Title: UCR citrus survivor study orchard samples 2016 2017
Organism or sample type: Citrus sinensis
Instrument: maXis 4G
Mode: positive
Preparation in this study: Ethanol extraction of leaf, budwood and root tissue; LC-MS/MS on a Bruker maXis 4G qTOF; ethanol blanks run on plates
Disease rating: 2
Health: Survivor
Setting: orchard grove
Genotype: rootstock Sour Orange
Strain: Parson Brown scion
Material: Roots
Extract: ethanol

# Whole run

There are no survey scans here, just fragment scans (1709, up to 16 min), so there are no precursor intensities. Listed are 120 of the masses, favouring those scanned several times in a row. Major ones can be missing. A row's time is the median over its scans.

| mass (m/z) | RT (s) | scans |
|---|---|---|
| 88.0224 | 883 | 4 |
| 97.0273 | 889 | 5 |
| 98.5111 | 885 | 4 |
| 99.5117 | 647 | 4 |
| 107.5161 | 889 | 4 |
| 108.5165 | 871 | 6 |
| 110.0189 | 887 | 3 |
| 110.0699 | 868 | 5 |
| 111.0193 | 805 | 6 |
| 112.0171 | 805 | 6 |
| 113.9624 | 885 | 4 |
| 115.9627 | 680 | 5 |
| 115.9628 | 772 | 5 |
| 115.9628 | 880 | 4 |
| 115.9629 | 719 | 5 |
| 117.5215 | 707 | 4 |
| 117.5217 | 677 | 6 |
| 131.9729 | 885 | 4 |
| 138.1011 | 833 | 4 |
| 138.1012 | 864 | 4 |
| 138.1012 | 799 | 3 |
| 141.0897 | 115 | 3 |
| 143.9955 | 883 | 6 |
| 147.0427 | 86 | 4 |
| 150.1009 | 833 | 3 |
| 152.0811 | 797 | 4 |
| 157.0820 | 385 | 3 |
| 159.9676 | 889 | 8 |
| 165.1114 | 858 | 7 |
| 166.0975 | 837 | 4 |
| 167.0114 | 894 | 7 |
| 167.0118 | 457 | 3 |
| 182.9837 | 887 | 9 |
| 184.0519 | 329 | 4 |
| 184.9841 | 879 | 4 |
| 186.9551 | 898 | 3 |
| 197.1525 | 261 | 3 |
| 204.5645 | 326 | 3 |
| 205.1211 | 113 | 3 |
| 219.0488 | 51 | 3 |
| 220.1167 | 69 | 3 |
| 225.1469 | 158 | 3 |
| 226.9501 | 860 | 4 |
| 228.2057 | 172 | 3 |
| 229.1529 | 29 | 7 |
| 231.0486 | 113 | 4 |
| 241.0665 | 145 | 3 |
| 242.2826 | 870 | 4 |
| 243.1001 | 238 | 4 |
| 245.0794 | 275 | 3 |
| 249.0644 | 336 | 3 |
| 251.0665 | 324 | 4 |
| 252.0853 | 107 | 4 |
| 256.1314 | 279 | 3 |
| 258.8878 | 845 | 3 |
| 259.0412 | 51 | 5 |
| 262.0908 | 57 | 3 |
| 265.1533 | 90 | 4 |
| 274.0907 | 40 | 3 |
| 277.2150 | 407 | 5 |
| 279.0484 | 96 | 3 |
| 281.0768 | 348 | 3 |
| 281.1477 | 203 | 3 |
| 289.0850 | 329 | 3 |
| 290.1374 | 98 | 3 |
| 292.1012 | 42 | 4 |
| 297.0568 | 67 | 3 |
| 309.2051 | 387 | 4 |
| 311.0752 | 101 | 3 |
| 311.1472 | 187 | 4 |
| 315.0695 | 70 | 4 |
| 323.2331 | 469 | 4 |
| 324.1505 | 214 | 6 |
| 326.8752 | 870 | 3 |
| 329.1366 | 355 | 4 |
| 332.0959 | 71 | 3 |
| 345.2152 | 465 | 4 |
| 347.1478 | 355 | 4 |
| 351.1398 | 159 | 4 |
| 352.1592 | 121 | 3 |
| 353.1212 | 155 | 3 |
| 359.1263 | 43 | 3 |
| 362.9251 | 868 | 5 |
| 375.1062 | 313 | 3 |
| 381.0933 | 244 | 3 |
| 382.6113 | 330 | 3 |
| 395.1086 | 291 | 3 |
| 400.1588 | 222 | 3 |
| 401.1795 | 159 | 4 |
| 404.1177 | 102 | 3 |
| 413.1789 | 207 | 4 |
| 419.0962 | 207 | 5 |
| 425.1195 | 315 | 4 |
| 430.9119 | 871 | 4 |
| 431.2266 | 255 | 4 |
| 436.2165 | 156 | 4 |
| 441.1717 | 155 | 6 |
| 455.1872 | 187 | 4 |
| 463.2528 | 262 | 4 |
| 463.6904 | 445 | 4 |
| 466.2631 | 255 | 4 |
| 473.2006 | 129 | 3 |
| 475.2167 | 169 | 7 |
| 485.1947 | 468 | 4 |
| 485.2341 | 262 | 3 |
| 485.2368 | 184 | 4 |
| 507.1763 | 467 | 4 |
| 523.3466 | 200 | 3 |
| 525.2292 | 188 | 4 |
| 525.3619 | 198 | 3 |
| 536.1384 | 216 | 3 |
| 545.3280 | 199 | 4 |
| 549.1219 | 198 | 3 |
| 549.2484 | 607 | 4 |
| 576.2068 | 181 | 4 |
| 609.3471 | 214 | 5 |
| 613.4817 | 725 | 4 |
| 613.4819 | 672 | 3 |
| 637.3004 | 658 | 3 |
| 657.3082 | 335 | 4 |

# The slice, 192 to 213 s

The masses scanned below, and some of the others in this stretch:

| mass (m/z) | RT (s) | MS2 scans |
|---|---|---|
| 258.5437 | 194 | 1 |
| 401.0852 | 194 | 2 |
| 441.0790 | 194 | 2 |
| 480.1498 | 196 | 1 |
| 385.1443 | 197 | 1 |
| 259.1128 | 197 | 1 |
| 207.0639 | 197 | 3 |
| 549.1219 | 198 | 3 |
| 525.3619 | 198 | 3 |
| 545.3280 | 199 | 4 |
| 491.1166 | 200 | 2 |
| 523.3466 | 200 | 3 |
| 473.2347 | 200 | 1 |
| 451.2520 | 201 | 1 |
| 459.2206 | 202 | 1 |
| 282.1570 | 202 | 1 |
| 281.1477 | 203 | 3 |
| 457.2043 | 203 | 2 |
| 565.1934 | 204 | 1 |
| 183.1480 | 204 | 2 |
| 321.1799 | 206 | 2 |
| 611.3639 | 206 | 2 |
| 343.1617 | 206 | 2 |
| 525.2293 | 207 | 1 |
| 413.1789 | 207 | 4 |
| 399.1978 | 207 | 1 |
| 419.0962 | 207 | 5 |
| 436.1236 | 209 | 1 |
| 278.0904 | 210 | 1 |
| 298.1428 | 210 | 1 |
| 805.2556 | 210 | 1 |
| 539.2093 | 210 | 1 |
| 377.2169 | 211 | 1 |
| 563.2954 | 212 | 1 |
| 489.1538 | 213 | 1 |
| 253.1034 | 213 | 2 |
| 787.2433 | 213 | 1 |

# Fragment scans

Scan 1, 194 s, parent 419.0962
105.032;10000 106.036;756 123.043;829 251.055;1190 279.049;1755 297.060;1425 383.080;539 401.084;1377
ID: Ion formula C20H19O10+; adduct and structure open. Likely class: Organooxygen compounds.
Fragment ions:
- m/z 105.032 C7H5O+
- m/z 123.043 C7H7O2+
- m/z 401.084 C20H17O9+ loss of H2O

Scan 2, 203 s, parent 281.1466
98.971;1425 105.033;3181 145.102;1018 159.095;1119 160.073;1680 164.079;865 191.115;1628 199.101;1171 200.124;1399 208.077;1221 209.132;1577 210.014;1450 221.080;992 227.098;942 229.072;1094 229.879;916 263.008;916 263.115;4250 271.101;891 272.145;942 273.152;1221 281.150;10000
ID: Formula: undetermined. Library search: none.

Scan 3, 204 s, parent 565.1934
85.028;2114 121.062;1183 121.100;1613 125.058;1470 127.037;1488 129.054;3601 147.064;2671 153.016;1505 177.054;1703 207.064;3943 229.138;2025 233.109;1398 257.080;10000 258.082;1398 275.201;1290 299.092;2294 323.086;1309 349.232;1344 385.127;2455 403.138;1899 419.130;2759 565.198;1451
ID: By mass alone: 129.054 C6H9O3+, 121.100 C9H13+, 85.028 C4H5O2+. Formula: undetermined. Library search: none.

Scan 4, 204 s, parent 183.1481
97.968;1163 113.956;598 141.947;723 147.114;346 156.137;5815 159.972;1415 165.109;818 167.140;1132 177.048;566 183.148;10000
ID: Tentative composition C10H19N2O+.

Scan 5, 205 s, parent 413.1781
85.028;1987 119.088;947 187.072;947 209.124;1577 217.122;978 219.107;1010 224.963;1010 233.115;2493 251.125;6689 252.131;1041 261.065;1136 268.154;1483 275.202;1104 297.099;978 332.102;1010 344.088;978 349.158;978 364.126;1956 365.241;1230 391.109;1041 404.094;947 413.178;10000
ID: Ion formula C20H29O9+; adduct and structure open. This scan alone may not settle the call.

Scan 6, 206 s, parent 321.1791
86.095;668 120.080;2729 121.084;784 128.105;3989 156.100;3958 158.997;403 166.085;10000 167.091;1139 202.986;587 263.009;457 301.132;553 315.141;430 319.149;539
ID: Ion C17H25N2O4+, likely [M+H]+ of C17H24N2O4; structure open. This scan alone may not settle the call.
Fragment ions:
- m/z 86.095 C5H12N+
- m/z 120.080 C8H10N+
- m/z 128.105 C7H14NO+
- m/z 156.100 C8H14NO2+
- m/z 166.085 C9H12NO2+
Ranked candidates for C17H24N2O4 [M+H]+:
- CC(=O)NC(CC(C)C)C(=O)NC(Cc1ccccc1)C(=O)O (0.14)
- something else (0.86)

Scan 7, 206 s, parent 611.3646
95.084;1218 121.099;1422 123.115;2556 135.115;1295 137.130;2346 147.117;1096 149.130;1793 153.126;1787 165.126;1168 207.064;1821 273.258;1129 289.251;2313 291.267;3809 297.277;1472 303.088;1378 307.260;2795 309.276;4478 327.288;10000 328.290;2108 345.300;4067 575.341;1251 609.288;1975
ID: Neutral losses: 2 H2O to 575.341. By mass alone: 165.126 C11H17O+, 153.126 C10H17O+, 135.115 C10H15+, 95.084 C7H11+. Tentative formulas, best first: C35H51N2O7+, score 0.08. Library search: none.

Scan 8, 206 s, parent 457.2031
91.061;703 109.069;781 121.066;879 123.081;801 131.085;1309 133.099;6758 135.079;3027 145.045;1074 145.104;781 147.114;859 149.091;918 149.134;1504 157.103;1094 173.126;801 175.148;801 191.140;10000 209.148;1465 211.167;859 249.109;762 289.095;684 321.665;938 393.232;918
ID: Tentative composition C22H33O10+. This scan alone may not settle the call. Much of the strong signal is not assigned to this ion.

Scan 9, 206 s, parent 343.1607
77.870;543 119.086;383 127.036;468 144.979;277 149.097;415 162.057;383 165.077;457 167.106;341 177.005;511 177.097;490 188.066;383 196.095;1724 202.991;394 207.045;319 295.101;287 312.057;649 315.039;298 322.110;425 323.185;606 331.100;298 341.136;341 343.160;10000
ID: Comes out with scan 6, and together they fit one molecule, C17H24N2O4, as [M+H]+ there and [M+Na]+ here. The ion is then C17H24N2NaO4+.

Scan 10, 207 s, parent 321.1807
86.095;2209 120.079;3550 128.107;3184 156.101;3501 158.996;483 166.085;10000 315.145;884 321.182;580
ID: Ion C17H25N2O4+, likely [M+H]+ of C17H24N2O4; structure open.
Fragment ions:
- m/z 86.095 C5H12N+
- m/z 120.079 C8H10N+
- m/z 128.107 C7H14NO+
- m/z 156.101 C8H14NO2+
- m/z 166.085 C9H12NO2+
Ranked candidates for C17H24N2O4 [M+H]+:
- CC(=O)NC(CC(C)C)C(=O)NC(Cc1ccccc1)C(=O)O (0.20)
- CCC(C)C(NC(C)=O)C(=O)NC(Cc1ccccc1)C(=O)O (in silico) (0.16)
- something else (0.64)

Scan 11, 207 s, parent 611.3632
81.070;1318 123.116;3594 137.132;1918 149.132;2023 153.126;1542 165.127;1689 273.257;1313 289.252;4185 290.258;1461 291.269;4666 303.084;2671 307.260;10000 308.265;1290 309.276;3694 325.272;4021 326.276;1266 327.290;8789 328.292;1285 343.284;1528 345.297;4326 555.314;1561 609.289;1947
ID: By mass alone: 153.126 C10H17O+, 149.132 C11H17+, 123.116 C9H15+, 81.070 C6H9+. Formula: undetermined. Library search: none.

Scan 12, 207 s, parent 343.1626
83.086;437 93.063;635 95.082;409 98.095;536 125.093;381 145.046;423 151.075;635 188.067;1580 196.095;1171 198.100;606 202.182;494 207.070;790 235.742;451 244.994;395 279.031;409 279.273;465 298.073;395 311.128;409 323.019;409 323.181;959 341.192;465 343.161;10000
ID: Elutes with scan 6, and together they fit one molecule, C17H24N2O4, as [M+H]+ there and [M+Na]+ here. The ion is then C17H24N2NaO4+.

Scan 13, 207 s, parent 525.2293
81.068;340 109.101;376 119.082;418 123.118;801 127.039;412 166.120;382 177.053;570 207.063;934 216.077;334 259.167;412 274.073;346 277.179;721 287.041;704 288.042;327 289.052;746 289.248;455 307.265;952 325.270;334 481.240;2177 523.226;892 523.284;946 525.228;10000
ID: Neutral losses: CO2 to 481.240. By mass alone: 127.039 C6H7O3+. Formula: undetermined. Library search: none.

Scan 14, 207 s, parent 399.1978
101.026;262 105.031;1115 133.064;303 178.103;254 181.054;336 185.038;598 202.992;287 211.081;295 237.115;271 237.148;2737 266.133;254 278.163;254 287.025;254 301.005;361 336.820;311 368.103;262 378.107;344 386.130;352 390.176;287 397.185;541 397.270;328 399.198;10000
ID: Tentative composition C18H32NaO8+. This scan alone may not settle the call.
Fragment ions:
- m/z 105.031 C5H6NaO+
- m/z 133.064 C9H9O+
- m/z 237.148 C14H21O3+
- m/z 399.198 C18H32NaO8+ precursor

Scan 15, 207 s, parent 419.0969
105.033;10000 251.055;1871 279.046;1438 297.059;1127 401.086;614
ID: Tentative composition C20H19O10+. This scan alone may not settle the call.
Fragment ions:
- m/z 105.033 C7H5O+
- m/z 297.059 C13H13O8+

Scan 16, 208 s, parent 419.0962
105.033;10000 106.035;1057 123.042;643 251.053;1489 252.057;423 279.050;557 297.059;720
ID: Tentative composition C20H19O10+. This scan alone may not settle the call.
Fragment ions:
- m/z 105.033 C7H5O+
- m/z 251.053 C12H11O6+
- m/z 297.059 C13H13O8+

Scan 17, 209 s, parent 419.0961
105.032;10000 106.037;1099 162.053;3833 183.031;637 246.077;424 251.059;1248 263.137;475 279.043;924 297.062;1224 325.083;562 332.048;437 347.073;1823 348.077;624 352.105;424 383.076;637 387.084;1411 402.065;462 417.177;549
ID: Tentative composition C20H19O10+. This scan alone may not settle the call. Much of the strong signal is not assigned to this ion.

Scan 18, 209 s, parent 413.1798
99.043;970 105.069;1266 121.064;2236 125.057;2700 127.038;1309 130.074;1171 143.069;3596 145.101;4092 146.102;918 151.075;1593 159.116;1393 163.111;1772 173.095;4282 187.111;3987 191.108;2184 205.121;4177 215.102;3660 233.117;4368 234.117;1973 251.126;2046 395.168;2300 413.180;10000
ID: Neutral losses: H2O to 395.168, C6H12O6 to 233.117. By mass alone: 163.111 C11H15O+, 159.116 C12H15+, 151.075 C9H11O2+, 145.101 C11H13+, 143.069 C7H11O3+, 127.038 C6H7O3+, 121.064 C8H9O+, 105.069 C8H9+. Formula: undetermined. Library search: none.

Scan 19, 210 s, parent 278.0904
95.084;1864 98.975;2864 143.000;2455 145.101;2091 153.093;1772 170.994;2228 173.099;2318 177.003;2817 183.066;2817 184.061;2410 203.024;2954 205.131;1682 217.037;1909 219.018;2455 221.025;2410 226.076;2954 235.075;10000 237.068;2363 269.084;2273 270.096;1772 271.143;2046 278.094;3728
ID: Neutral losses: C3H9N to 219.018. By mass alone: 95.084 C7H11+. Tentative formulas, best first: C16H12N3O2+, score 0.09. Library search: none.

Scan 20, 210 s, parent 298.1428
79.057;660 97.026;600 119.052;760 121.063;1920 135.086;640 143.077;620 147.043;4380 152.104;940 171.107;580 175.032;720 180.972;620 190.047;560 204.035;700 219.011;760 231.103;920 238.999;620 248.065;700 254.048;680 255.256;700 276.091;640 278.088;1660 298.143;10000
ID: Tentative composition C18H20NO3+. This scan alone may not settle the call.

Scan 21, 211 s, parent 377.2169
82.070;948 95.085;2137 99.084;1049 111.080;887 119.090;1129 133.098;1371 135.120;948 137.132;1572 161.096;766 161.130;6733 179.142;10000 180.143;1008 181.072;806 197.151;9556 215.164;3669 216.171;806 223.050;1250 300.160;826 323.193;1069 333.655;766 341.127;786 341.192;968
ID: Neutral losses: C6H10O5 to 215.164. By mass alone: 111.080 C7H11O+, 95.085 C7H11+. Formula: undetermined. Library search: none.

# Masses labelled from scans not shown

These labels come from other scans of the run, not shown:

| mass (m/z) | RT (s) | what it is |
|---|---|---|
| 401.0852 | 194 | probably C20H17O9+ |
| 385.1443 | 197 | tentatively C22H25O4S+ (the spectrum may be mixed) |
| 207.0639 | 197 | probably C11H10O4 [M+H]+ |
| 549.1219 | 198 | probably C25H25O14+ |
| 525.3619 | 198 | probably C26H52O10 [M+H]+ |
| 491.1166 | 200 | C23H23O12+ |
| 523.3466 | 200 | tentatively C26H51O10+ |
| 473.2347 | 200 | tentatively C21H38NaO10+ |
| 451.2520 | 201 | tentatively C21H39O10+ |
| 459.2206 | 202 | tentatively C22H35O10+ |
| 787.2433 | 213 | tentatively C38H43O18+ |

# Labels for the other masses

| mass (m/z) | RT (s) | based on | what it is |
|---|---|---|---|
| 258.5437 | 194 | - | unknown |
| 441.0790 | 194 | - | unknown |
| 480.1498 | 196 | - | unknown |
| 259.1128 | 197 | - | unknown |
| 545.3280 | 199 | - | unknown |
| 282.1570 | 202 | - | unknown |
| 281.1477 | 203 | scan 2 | unknown |
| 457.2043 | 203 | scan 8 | tentatively C22H33O10+ (the spectrum may be mixed) |
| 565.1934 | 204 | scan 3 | unknown |
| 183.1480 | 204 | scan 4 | tentatively C10H19N2O+ |
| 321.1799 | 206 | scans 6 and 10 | probably C17H24N2O4 [M+H]+ |
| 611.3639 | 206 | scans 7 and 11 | unknown |
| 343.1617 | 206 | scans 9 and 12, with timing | probably [M+Na]+ of the molecule that gives 321.1799 (C17H24N2O4) |
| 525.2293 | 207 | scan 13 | unknown |
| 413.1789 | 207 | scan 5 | probably C20H29O9+ |
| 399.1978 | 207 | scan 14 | tentatively C18H32NaO8+ |
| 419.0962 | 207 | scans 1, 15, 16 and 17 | C20H19O10+ |
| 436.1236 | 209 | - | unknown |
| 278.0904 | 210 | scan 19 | unknown |
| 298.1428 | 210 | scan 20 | tentatively C18H20NO3+ |
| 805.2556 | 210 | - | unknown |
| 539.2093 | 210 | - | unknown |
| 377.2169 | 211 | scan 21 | unknown |
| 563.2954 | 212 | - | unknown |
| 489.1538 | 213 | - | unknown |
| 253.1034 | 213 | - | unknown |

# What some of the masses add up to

- At 206 s, 2 masses probably come from one molecule, C17H24N2O4: 321.1799 [M+H]+ and 343.1617 [M+Na]+.